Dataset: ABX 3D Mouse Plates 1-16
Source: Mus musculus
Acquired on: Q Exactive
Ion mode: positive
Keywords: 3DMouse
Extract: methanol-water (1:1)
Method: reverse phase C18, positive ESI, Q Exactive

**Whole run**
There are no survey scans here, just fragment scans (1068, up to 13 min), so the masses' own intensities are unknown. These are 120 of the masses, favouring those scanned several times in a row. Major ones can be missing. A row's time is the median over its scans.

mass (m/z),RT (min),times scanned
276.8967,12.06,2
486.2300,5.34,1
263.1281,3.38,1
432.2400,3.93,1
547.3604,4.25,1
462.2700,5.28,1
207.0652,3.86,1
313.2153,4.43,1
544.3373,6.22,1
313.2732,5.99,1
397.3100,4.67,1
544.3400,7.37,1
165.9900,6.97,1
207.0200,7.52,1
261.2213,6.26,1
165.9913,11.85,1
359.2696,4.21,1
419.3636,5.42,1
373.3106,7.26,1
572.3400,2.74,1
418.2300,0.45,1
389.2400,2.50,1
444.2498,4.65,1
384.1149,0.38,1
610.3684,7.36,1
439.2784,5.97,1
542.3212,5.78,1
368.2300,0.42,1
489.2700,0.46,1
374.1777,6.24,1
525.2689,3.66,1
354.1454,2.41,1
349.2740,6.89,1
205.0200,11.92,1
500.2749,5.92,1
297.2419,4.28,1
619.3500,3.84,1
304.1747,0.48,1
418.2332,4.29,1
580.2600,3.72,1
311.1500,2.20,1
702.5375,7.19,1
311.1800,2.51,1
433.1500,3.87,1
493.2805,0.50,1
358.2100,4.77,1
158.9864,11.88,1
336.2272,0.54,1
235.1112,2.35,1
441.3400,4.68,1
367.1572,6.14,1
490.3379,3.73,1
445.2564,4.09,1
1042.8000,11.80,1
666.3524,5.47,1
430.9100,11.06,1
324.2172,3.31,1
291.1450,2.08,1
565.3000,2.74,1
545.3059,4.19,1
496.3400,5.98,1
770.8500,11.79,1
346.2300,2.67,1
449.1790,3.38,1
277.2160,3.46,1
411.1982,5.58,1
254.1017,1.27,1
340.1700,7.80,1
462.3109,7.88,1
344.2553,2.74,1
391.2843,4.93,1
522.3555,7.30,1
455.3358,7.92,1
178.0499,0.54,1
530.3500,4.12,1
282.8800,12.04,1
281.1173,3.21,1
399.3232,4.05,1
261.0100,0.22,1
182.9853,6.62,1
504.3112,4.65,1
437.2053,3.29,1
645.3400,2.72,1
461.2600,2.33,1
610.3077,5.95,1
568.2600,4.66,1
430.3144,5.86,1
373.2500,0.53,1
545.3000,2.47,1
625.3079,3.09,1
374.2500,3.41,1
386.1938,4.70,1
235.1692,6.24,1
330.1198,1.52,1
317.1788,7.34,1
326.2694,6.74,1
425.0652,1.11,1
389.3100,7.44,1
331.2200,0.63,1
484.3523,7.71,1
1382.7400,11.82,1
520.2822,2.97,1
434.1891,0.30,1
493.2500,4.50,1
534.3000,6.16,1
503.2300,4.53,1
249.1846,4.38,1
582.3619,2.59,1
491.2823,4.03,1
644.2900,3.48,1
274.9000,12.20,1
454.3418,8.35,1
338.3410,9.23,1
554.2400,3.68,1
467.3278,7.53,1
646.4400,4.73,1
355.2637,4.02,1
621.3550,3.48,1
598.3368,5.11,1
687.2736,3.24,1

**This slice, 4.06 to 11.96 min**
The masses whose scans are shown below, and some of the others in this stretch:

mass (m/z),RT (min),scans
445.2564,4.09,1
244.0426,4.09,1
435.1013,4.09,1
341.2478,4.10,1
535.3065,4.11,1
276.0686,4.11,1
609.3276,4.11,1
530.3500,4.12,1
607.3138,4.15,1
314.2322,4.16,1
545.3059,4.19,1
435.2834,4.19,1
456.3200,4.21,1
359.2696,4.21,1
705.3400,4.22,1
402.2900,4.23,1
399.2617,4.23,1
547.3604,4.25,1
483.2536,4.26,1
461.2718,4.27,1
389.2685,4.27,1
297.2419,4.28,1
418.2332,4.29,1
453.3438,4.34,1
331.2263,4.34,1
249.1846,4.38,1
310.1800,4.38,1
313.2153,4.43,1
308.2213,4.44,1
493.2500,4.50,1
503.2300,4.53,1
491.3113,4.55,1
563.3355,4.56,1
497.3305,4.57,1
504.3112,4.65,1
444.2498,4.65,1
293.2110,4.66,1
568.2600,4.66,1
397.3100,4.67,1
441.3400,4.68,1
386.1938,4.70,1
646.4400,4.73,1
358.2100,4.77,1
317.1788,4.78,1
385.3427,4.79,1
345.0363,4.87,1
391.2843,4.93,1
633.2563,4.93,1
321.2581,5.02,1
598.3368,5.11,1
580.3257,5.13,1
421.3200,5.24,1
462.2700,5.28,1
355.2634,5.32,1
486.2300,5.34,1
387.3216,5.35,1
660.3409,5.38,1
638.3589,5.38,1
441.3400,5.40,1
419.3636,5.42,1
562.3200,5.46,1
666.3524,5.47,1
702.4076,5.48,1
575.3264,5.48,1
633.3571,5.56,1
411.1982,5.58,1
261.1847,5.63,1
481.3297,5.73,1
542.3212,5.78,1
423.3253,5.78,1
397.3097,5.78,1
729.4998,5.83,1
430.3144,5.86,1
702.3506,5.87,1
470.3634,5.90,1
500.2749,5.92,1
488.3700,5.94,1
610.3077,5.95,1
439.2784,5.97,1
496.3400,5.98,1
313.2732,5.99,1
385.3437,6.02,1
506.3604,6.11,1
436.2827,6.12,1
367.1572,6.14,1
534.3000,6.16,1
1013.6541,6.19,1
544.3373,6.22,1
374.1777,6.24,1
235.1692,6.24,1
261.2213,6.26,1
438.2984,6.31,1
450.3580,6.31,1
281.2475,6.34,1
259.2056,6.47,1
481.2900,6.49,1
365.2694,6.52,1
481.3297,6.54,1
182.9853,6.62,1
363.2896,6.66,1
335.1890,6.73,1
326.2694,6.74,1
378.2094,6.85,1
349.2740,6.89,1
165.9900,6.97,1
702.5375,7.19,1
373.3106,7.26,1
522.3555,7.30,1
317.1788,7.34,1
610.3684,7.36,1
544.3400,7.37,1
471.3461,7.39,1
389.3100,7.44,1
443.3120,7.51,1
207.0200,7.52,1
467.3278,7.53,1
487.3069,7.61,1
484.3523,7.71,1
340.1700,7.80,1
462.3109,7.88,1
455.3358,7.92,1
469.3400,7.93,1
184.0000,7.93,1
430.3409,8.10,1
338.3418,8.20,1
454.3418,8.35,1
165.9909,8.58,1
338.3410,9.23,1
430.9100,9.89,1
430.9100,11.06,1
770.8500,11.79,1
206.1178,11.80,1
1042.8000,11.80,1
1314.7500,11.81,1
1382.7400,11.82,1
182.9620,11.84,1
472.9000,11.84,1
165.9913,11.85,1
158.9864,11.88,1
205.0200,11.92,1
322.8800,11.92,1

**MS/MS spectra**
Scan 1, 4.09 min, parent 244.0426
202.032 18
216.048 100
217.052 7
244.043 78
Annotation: Likely formula C13H9NO2S ([M+H]+, ion C13H10NO2S+). (p = 0.72).
Peak formulas, by exact mass:
244.043 = C13H10NO2S+ precursor
216.048 = C12H10NOS+ (loss of CO)
202.032 = C11H8NOS+ (loss of C2H2O)

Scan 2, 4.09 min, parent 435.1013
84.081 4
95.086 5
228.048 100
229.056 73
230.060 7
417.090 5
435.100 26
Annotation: Ranked ion formulas (unconfirmed): C23H19N2O5S+ 0.27; C17H20N2NaO10+ 0.19.

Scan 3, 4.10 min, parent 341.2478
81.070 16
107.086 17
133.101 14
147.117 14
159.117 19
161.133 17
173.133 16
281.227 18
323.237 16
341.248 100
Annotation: Precursor loses H2O to 323.237, C2H4O2 to 281.227. Low-mass fragments fit 173.133 C13H17+, 161.133 C12H17+, 159.117 C12H15+, 147.117 C11H15+, 133.101 C10H13+, 107.086 C8H11+, 81.070 C6H9+.

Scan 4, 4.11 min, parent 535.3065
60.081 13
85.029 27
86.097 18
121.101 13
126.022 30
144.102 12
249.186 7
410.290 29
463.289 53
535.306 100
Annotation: Low-mass fragments fit 144.102 C7H14NO2+, 121.101 C9H13+, 86.097 C5H12N+, 85.029 C4H5O2+, 60.081 C3H10N+. Commonly read as 86.097 (leucine or isoleucine immonium), 85.029 (the acylcarnitine marker), though other structures fit.

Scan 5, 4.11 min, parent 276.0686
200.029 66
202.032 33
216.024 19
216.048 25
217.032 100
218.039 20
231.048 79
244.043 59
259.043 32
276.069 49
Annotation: Composition C14H14NO3S+; not identified further. (p = 0.90).
Peak formulas, by exact mass:
276.069 = C14H14NO3S+ precursor
259.043 = C14H11O3S+ (loss of NH3)
244.043 = C13H10NO2S+ (loss of CH4O)
231.048 = C13H11O2S+ (loss of CH3NO)
217.032 = C12H9O2S+ (loss of C2H5NO)
216.048 = C12H10NOS+ (loss of C2H4O2)
216.024 = C12H8O2S+•
202.032 = C11H8NOS+ (loss of C3H6O2)
200.029 = C12H8OS+•

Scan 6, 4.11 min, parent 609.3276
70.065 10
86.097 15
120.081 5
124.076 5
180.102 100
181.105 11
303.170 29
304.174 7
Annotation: Ion formula probably C33H45N4O7+. (p = 0.87). Class: Tetrapyrroles and derivatives.
Peak formulas, by exact mass:
303.170 = C17H23N2O3+
180.102 = C10H14NO2+
124.076 = C7H10NO+
120.081 = C8H10N+
86.097 = C5H12N+
70.065 = C4H8N+

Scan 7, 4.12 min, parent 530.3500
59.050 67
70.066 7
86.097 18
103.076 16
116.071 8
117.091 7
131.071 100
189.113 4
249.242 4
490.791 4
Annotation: Ranked ion formulas (unconfirmed): C28H52NO6S+ 0.19; C31H48NO6+ 0.14. Low-mass fragments fit 131.071 C6H11O3+, 117.091 C6H13O2+, 116.071 C5H10NO2+, 103.076 C5H11O2+, 86.097 C5H12N+, 70.066 C4H8N+, 59.050 C3H7O+. Commonly read as 86.097 (leucine or isoleucine immonium), though other structures fit.

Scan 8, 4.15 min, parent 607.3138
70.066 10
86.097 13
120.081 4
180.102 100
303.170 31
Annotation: Likely formula C33H42N4O7 ([M+H]+, ion C33H43N4O7+). (p = 0.87). Class: Tetrapyrroles and derivatives.
Peak formulas, by exact mass:
303.170 = C17H23N2O3+
180.102 = C10H14NO2+
120.081 = C8H10N+
86.097 = C5H12N+
70.066 = C4H8N+

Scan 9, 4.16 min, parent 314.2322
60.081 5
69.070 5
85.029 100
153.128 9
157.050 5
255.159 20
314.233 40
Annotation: Lipid CAR 10:1 (C17H32NO4, [M]+), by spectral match. Double-bond position and branching are not determined. Belongs to acylcarnitine.
Peak formulas, by exact mass:
314.233 = C17H32NO4+ precursor
255.159 = C14H23O4+ (loss of C3H9N)
153.128 = C10H17O+
85.029 = C4H5O2+
60.081 = C3H10N+

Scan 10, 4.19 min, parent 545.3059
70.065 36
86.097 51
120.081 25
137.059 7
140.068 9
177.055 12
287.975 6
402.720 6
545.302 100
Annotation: Low-mass fragments fit 120.081 C8H10N+, 86.097 C5H12N+, 70.065 C4H8N+. Commonly read as 120.081 (phenylalanine immonium), 86.097 (leucine or isoleucine immonium), 70.065 (proline immonium), though other structures fit.

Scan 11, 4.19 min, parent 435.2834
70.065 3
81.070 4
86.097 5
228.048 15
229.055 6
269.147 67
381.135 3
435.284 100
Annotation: Low-mass fragments fit 86.097 C5H12N+, 81.070 C6H9+.

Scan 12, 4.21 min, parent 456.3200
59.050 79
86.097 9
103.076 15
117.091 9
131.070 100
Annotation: Low-mass fragments fit 131.070 C6H11O3+, 117.091 C6H13O2+, 103.076 C5H11O2+, 86.097 C5H12N+, 59.050 C3H7O+.

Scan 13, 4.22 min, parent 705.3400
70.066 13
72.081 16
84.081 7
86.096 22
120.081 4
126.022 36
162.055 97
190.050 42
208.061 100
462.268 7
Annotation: Low-mass fragments fit 86.096 C5H12N+, 84.081 C5H10N+, 72.081 C4H10N+, 70.066 C4H8N+. Commonly read as 86.096 (leucine or isoleucine immonium), though other structures fit.

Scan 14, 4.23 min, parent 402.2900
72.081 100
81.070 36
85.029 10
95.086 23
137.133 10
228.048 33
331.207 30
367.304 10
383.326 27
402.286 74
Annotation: Low-mass fragments fit 137.133 C10H17+, 95.086 C7H11+, 85.029 C4H5O2+, 81.070 C6H9+, 72.081 C4H10N+.

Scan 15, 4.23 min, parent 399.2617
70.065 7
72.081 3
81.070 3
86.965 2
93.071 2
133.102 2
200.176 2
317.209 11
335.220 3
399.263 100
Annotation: Ion formula probably C22H36N2NaO3+. This scan alone may not settle the call. (p = 0.70).
Peak formulas, by exact mass:
399.263 = C22H36N2NaO3+ precursor
317.209 = C18H30NaO3+ (loss of C4H6N2)
133.102 = C10H13+
81.070 = C6H9+
72.081 = C4H10N+
70.065 = C4H8N+
Structure candidates for C22H36N2O3 [M+Na]+, most likely first:
COc1ccccc1C1(CC(=O)NCCCN(C)C)CCOC(C(C)C)C1 33%
none of these 67%

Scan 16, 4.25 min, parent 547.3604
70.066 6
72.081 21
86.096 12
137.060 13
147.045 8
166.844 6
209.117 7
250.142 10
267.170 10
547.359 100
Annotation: Low-mass fragments fit 86.096 C5H12N+, 72.081 C4H10N+, 70.066 C4H8N+. Commonly read as 86.096 (leucine or isoleucine immonium), 70.066 (proline immonium), though other structures fit.

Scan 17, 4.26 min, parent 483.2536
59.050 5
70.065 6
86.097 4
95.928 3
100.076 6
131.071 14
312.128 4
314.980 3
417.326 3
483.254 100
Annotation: Low-mass fragments fit 131.071 C6H11O3+, 100.076 C5H10NO+, 86.097 C5H12N+, 70.065 C4H8N+, 59.050 C3H7O+. Commonly read as 86.097 (leucine or isoleucine immonium), 70.065 (proline immonium), though other structures fit.

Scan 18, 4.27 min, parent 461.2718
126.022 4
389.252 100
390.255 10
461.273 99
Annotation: Likely formula C21H42O9 ([M+Na]+, ion C21H42NaO9+). This scan alone may not settle the call. (p = 0.89).
Peak formulas, by exact mass:
461.273 = C21H42NaO9+ precursor
389.252 = C18H38NaO7+ (loss of C3H4O2)
Structure candidates for C21H42O9 [M+Na]+, most likely first:
CCCCCCOCCOCCOCCOCCOCCOCCOCCC(=O)O 31%
CC(O)COC(C)COC(C)COC(C)COC(C)COC(C)COCCC(=O)O 14%
none of these 55%

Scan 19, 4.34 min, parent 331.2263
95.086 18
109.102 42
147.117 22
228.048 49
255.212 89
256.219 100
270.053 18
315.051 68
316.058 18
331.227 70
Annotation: Composition C21H31O3+; not identified further. (p = 0.94). Class: Steroids and steroid derivatives.
Peak formulas, by exact mass:
331.227 = C21H31O3+ precursor
256.219 = C19H28+•
255.212 = C19H27+ (loss of C2H4O3)
147.117 = C11H15+
109.102 = C8H13+
95.086 = C7H11+

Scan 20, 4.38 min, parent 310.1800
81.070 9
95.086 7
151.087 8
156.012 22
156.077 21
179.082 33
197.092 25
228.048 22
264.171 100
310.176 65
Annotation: Low-mass fragments fit 95.086 C7H11+, 81.070 C6H9+.

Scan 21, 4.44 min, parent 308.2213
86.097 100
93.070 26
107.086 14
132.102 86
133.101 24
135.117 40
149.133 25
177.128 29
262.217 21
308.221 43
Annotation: Composition C18H30NO3+; not identified further. (p = 1.00). Class: Carboxylic acids and derivatives.
Peak formulas, by exact mass:
308.221 = C18H30NO3+ precursor
262.217 = C17H28NO+ (loss of CH2O2)
177.128 = C12H17O+
149.133 = C11H17+
135.117 = C10H15+
133.101 = C10H13+
132.102 = C6H14NO2+
107.086 = C8H11+
93.070 = C7H9+
86.097 = C5H12N+
Structure candidates for C18H31NO4 [M+H-H2O]+, most likely first:
N-[[3-Hydroxy-2-(2-pentenyl)cyclopentyl]acetyl]isoleucine, CCC=CCC1C(O)CCC1CC(=O)NC(C(=O)O)C(C)CC 20%
none of these 80%

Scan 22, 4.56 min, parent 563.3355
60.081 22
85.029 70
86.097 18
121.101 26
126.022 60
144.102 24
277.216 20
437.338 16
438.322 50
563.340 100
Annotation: Likely formula C27H50N2O8S ([M+H]+, ion C27H51N2O8S+). (p = 0.92).
Peak formulas, by exact mass:
563.340 = C27H51N2O8S+ precursor
438.322 = C25H44NO5+
437.338 = C25H45N2O4+
277.216 = C18H29O2+
144.102 = C7H14NO2+
126.022 = C2H8NO3S+
121.101 = C9H13+
86.097 = C5H12N+
85.029 = C4H5O2+
60.081 = C3H10N+
Structure candidates for C27H50N2O8S [M+H]+, most likely first:
C[N+](C)(C)CC(CC(=O)[O-])OC(=O)CCCCCCCC=CCCCCCCCC(=O)NCCS(=O)(=O)O (in silico) 19%
none of these 81%

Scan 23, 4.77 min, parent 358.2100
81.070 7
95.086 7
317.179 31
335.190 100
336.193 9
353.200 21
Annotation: Low-mass fragments fit 95.086 C7H11+, 81.070 C6H9+.

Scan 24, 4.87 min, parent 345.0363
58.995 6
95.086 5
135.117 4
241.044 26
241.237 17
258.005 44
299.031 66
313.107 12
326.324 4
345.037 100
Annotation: Likely formula C16H12N2O3S2 ([M+H]+, ion C16H13N2O3S2+). (p = 0.94).
Peak formulas, by exact mass:
345.037 = C16H13N2O3S2+ precursor
299.031 = C15H11N2OS2+ (loss of CH2O2)
258.005 = C13H8NOS2+ (loss of C3H5NO2)
241.044 = C13H9N2OS+
58.995 = C2H3S+
Structure candidates for C16H12N2O3S2 [M+H]+, most likely first:
O=C(O)C1CSC(C2=NC3=CC(C=c4cc(O)ccc4=C3)S2)=N1 12%
COc1ccc2c(ccc3nc(C4=NC(C(=O)O)CS4)sc32)c1 (in silico) 10%
O=C(O)C1CSC(c2cc(O)c3c(c2)Sc2ccccc2N3)=N1 (in silico) 3%
none of these 75%

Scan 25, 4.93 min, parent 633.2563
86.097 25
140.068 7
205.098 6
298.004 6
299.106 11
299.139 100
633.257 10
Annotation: Ranked ion formulas (unconfirmed): C36H38N2NaO7+ 0.09. Low-mass fragments fit 86.097 C5H12N+. Commonly read as 86.097 (leucine or isoleucine immonium), though other structures fit.

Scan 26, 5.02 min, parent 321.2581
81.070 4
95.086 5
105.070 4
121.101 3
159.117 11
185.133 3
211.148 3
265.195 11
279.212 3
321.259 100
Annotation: Ion formula probably C24H33+. (p = 0.87).
Peak formulas, by exact mass:
321.259 = C24H33+ precursor
279.212 = C21H27+ (loss of C3H6)
265.195 = C20H25+ (loss of C4H8)
211.148 = C16H19+
185.133 = C14H17+
159.117 = C12H15+
121.101 = C9H13+
105.070 = C8H9+
95.086 = C7H11+
81.070 = C6H9+

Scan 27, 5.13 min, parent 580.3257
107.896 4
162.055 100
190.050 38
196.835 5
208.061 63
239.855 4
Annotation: Ranked ion formulas (unconfirmed): C34H46NO7+ 0.12.

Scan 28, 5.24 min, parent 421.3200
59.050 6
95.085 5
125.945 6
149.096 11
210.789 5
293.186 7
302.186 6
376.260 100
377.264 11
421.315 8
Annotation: Low-mass fragments fit 149.096 C10H13O+, 95.085 C7H11+, 59.050 C3H7O+.

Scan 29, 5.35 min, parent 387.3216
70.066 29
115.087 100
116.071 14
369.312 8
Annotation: Tentatively 3-hydroxyhexadecanoyl ornithine, CCCCCCCCCCCCCC(O)CC(=O)NC(CCCN)C(=O)O or a related isomer (C21H42N2O4, [M+H]+). (p = 0.56). Class: Carboxylic acids and derivatives.
Peak formulas, by exact mass:
369.312 = C21H41N2O3+ (loss of H2O)
116.071 = C5H10NO2+
115.087 = C5H11N2O+
70.066 = C4H8N+

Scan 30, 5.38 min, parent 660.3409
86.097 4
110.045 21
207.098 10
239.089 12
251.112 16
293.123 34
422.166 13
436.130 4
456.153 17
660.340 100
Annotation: Low-mass fragments fit 86.097 C5H12N+.

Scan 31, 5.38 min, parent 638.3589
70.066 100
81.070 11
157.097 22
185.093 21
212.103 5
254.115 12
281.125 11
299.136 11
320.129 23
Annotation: Low-mass fragments fit 157.097 C7H13N2O2+, 81.070 C6H9+, 70.066 C4H8N+. Commonly read as 70.066 (proline immonium), though other structures fit.

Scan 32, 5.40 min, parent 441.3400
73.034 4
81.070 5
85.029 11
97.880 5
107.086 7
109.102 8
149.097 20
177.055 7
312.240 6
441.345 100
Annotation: Ion formula probably C25H46NO5+. What was isolated is the M+1 isotope of that ion. (p = 0.58)

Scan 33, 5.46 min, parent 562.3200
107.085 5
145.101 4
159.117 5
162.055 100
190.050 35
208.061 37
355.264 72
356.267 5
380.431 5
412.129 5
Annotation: Ranked ion formulas (unconfirmed): C31H48NO6S+ 0.37. Low-mass fragments fit 107.085 C8H11+.

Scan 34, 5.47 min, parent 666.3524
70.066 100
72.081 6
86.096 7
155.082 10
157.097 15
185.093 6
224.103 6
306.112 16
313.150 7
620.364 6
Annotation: Low-mass fragments fit 157.097 C7H13N2O2+, 155.082 C7H11N2O2+, 86.096 C5H12N+, 72.081 C4H10N+, 70.066 C4H8N+. Commonly read as 70.066 (proline immonium), though other structures fit.

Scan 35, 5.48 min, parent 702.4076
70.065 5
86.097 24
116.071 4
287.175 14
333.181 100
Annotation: Low-mass fragments fit 86.097 C5H12N+, 70.065 C4H8N+. Commonly read as 86.097 (leucine or isoleucine immonium), though other structures fit.

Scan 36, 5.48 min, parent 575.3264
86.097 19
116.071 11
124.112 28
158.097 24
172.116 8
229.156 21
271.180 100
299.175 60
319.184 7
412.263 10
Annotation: Low-mass fragments fit 158.097 C11H12N+, 124.112 C8H14N+, 116.071 C5H10NO2+, 86.097 C5H12N+. Commonly read as 86.097 (leucine or isoleucine immonium), though other structures fit.

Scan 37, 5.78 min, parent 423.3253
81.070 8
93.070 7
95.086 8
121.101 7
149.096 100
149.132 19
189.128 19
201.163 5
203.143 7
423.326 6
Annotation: Ranked ion formulas (unconfirmed): C29H43O2+ 0.88. Assuming C29H43O2+: peaks explained: 203.143 C14H19O+, 201.163 C15H21+, 189.128 C13H17O+, 149.132 C11H17+, 149.096 C10H13O+, 121.101 C9H13+, 95.086 C7H11+, 93.070 C7H9+, 81.070 C6H9+.

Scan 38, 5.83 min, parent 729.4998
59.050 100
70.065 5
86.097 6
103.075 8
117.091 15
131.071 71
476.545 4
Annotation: Composition C36H73O14+; not identified further. This ion alone may not settle the call. (p = 0.91).
Peak formulas, by exact mass:
131.071 = C6H11O3+
117.091 = C6H13O2+
103.075 = C5H11O2+
59.050 = C3H7O+

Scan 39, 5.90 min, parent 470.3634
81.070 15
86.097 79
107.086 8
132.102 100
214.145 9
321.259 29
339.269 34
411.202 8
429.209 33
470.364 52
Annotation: Composition C30H48NO3+; not identified further. (p = 1.00). Class: Steroids and steroid derivatives.
Peak formulas, by exact mass:
470.364 = C30H48NO3+ precursor
339.269 = C24H35O+
321.259 = C24H33+
214.145 = C11H20NO3+
132.102 = C6H14NO2+
107.086 = C8H11+
86.097 = C5H12N+
81.070 = C6H9+

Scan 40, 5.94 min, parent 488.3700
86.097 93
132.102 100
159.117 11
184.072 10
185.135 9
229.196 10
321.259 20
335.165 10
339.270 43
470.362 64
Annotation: Ranked ion formulas (unconfirmed): C25H50N3O6+ 0.76. The first would be C25H49N3O6 as [M+H]+. Assuming C25H50N3O6+: assigned ions: 470.362 C25H48N3O5+, 339.270 C24H35O+, 229.196 C17H25+, 184.072 C7H10N3O3+, 159.117 C12H15+, 132.102 C6H14NO2+, 86.097 C5H12N+.

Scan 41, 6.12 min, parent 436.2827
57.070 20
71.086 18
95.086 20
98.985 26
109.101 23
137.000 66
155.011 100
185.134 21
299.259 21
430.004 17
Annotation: Ion formula probably C21H43NO6P+. (p = 0.54).
Peak formulas, by exact mass:
299.259 = C18H35O3+
185.134 = C14H17+
155.011 = C3H8O5P+
137.000 = C3H6O4P+
109.101 = C8H13+
98.985 = H4O4P+
95.086 = C7H11+
71.086 = C5H11+
57.070 = C4H9+

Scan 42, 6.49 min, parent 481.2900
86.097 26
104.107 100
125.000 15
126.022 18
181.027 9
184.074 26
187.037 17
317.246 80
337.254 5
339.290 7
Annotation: Low-mass fragments fit 104.107 C5H14NO+, 86.097 C5H12N+. Commonly read as 104.107 (choline), though other structures fit.

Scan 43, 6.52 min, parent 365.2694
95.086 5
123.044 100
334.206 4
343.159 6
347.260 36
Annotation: Likely formula C22H36O4 ([M+H]+, ion C22H37O4+). (p = 0.98).
Peak formulas, by exact mass:
347.260 = C22H35O3+ (loss of H2O)
123.044 = C7H7O2+
95.086 = C7H11+

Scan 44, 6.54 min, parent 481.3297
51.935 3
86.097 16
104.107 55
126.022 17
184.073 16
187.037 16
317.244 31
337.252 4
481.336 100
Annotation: Low-mass fragments fit 104.107 C5H14NO+, 86.097 C5H12N+. Commonly read as 104.107 (choline), though other structures fit.

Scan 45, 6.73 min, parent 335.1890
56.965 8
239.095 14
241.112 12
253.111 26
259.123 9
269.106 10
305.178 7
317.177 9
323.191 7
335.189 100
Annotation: Probably not a sample metabolite as such: calcium adduct ion, CaC18H31O3+. (p = 0.62)

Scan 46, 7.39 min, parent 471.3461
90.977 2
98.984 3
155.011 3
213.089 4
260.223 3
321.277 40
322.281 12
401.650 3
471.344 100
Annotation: Likely formula C28H48O4 ([M+Na]+, ion C28H48NaO4+). (p = 0.70).
Peak formulas, by exact mass:
471.344 = C28H48NaO4+ precursor
321.277 = C19H38NaO2+
213.089 = C12H14NaO2+
Structure candidates for C28H48O4 [M+Na]+, most likely first:
Cc1c(O)cc2c(c1C)OC(C)(CCCC(C)CCCC(C)(O)CCCC(C)(C)O)CC2 (in silico) 14%
none of these 86%

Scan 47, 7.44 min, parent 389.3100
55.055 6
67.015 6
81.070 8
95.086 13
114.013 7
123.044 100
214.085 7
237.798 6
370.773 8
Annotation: Low-mass fragments fit 95.086 C7H11+, 81.070 C6H9+, 55.055 C4H7+.

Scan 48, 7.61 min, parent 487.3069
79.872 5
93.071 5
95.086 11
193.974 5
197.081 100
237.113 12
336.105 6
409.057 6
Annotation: Composition C29H43O6+; not identified further. (p = 0.98).
Peak formulas, by exact mass:
237.113 = C13H17O4+
197.081 = C10H13O4+
95.086 = C7H11+
93.071 = C7H9+

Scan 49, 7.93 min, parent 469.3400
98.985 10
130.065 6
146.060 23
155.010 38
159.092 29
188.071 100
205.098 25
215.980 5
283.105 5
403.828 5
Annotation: A weak lead: FA 18:1 amide of tryptophan, C29H44N2O3, [M+H]+. (p = 0.51).
Peak formulas, by exact mass:
205.098 = C11H13N2O2+
188.071 = C11H10NO2+
159.092 = C10H11N2+
146.060 = C9H8NO+
130.065 = C9H8N+

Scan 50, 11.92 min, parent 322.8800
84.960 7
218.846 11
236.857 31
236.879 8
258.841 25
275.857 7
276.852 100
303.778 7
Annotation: Likely inorganic or metal-containing ion. (p = 0.80)

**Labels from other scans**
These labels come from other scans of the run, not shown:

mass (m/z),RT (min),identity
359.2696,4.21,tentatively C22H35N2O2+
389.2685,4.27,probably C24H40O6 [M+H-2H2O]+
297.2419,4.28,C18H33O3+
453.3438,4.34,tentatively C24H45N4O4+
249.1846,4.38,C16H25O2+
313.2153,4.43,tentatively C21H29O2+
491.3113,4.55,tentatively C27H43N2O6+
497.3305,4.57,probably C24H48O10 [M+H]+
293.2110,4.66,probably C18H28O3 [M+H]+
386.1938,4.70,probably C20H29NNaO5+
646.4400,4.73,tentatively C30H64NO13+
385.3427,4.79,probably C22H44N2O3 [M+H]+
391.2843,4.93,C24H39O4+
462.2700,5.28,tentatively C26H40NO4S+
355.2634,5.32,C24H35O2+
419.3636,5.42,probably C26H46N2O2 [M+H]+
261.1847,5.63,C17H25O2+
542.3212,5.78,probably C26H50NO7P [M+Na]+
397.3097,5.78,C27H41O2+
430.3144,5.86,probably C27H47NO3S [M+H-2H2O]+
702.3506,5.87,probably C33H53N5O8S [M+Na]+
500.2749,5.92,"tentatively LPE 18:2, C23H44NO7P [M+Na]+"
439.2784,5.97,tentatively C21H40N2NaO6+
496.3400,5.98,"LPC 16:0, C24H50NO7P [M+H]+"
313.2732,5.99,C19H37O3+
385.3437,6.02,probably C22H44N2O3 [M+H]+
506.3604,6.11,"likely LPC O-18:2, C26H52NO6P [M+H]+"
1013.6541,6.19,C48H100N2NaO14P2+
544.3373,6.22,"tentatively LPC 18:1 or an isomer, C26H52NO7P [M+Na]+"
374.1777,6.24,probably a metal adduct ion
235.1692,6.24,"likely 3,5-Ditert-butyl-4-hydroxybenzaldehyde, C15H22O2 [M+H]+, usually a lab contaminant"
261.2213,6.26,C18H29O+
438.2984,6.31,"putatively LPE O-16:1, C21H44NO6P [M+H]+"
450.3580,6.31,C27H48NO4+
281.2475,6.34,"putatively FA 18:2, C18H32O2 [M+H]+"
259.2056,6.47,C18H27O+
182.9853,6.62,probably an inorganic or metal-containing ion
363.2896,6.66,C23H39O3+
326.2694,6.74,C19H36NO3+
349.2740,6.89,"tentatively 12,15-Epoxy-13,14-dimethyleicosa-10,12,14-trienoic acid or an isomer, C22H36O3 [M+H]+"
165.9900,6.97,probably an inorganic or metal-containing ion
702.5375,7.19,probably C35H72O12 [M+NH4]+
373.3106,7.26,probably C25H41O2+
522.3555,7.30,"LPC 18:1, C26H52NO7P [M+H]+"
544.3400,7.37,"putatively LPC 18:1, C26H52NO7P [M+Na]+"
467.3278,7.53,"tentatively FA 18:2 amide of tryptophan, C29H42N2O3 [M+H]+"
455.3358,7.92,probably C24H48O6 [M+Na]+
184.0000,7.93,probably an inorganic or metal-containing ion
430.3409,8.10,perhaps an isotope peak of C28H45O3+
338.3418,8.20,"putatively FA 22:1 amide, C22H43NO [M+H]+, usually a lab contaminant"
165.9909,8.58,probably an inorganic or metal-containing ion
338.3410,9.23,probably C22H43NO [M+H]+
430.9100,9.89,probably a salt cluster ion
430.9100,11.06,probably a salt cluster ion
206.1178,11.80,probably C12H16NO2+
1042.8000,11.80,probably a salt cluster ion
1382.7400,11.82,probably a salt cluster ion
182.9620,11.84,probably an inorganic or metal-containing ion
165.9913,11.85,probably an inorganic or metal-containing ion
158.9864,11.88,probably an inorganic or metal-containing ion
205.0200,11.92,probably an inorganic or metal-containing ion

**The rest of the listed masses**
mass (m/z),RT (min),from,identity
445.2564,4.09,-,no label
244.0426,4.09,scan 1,probably C13H9NO2S [M+H]+
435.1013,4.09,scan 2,no label
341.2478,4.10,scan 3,no label
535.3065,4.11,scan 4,no label
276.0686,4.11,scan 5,C14H14NO3S+
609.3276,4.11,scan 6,tentatively C33H45N4O7+
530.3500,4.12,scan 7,no label
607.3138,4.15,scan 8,probably C33H42N4O7 [M+H]+
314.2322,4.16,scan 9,"putatively CAR 10:1, C17H32NO4 [M]+"
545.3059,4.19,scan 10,no label
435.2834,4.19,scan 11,no label
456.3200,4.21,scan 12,no label
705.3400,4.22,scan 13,no label
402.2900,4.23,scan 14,no label
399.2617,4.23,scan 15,tentatively C22H36N2NaO3+
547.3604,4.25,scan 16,no label
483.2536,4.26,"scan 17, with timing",probably [M+2Na-H]+ of the molecule that gives 461.2718 (C21H42O9)
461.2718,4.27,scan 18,probably C21H42O9 [M+Na]+
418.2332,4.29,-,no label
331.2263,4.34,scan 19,C21H31O3+
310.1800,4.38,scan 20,no label
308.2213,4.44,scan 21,C18H30NO3+
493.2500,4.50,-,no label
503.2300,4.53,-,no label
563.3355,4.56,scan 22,probably C27H50N2O8S [M+H]+
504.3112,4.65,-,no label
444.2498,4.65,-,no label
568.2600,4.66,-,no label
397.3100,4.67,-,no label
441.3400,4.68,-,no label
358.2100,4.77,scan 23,no label
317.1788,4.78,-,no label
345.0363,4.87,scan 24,probably C16H12N2O3S2 [M+H]+
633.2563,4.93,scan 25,no label
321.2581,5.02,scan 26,tentatively C24H33+
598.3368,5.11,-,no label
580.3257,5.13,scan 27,no label
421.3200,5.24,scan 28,no label
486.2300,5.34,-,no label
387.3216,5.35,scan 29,"tentatively 3-hydroxyhexadecanoyl ornithine or an isomer, C21H42N2O4 [M+H]+"
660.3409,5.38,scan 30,no label
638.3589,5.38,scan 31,no label
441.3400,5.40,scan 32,perhaps an isotope peak of C25H46NO5+
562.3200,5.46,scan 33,no label
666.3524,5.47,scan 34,no label
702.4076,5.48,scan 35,no label
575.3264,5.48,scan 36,no label
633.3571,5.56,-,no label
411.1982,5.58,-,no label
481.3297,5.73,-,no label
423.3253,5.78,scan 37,no label
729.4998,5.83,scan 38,probably C36H73O14+
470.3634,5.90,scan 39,C30H48NO3+
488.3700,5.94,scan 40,no label
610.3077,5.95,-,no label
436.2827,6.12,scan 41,tentatively C21H43NO6P+
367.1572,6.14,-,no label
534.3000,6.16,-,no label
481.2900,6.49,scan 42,no label
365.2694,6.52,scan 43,probably C22H36O4 [M+H]+
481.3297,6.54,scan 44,no label
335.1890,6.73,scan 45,probably a calcium adduct ion
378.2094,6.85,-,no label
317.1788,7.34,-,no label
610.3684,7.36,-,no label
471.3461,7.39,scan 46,probably C28H48O4 [M+Na]+
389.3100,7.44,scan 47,no label
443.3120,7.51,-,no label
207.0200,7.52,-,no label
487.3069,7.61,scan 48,C29H43O6+
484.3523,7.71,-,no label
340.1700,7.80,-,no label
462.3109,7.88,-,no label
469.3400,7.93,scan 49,"tentatively FA 18:1 amide of tryptophan, C29H44N2O3 [M+H]+"
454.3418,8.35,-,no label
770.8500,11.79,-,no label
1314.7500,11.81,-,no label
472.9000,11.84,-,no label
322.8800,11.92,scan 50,probably an inorganic or metal-containing ion

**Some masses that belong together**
- At 4.27 min, 2 masses probably come from one molecule, C21H42O9: 461.2718 [M+Na]+ and 483.2536 [M+2Na-H]+.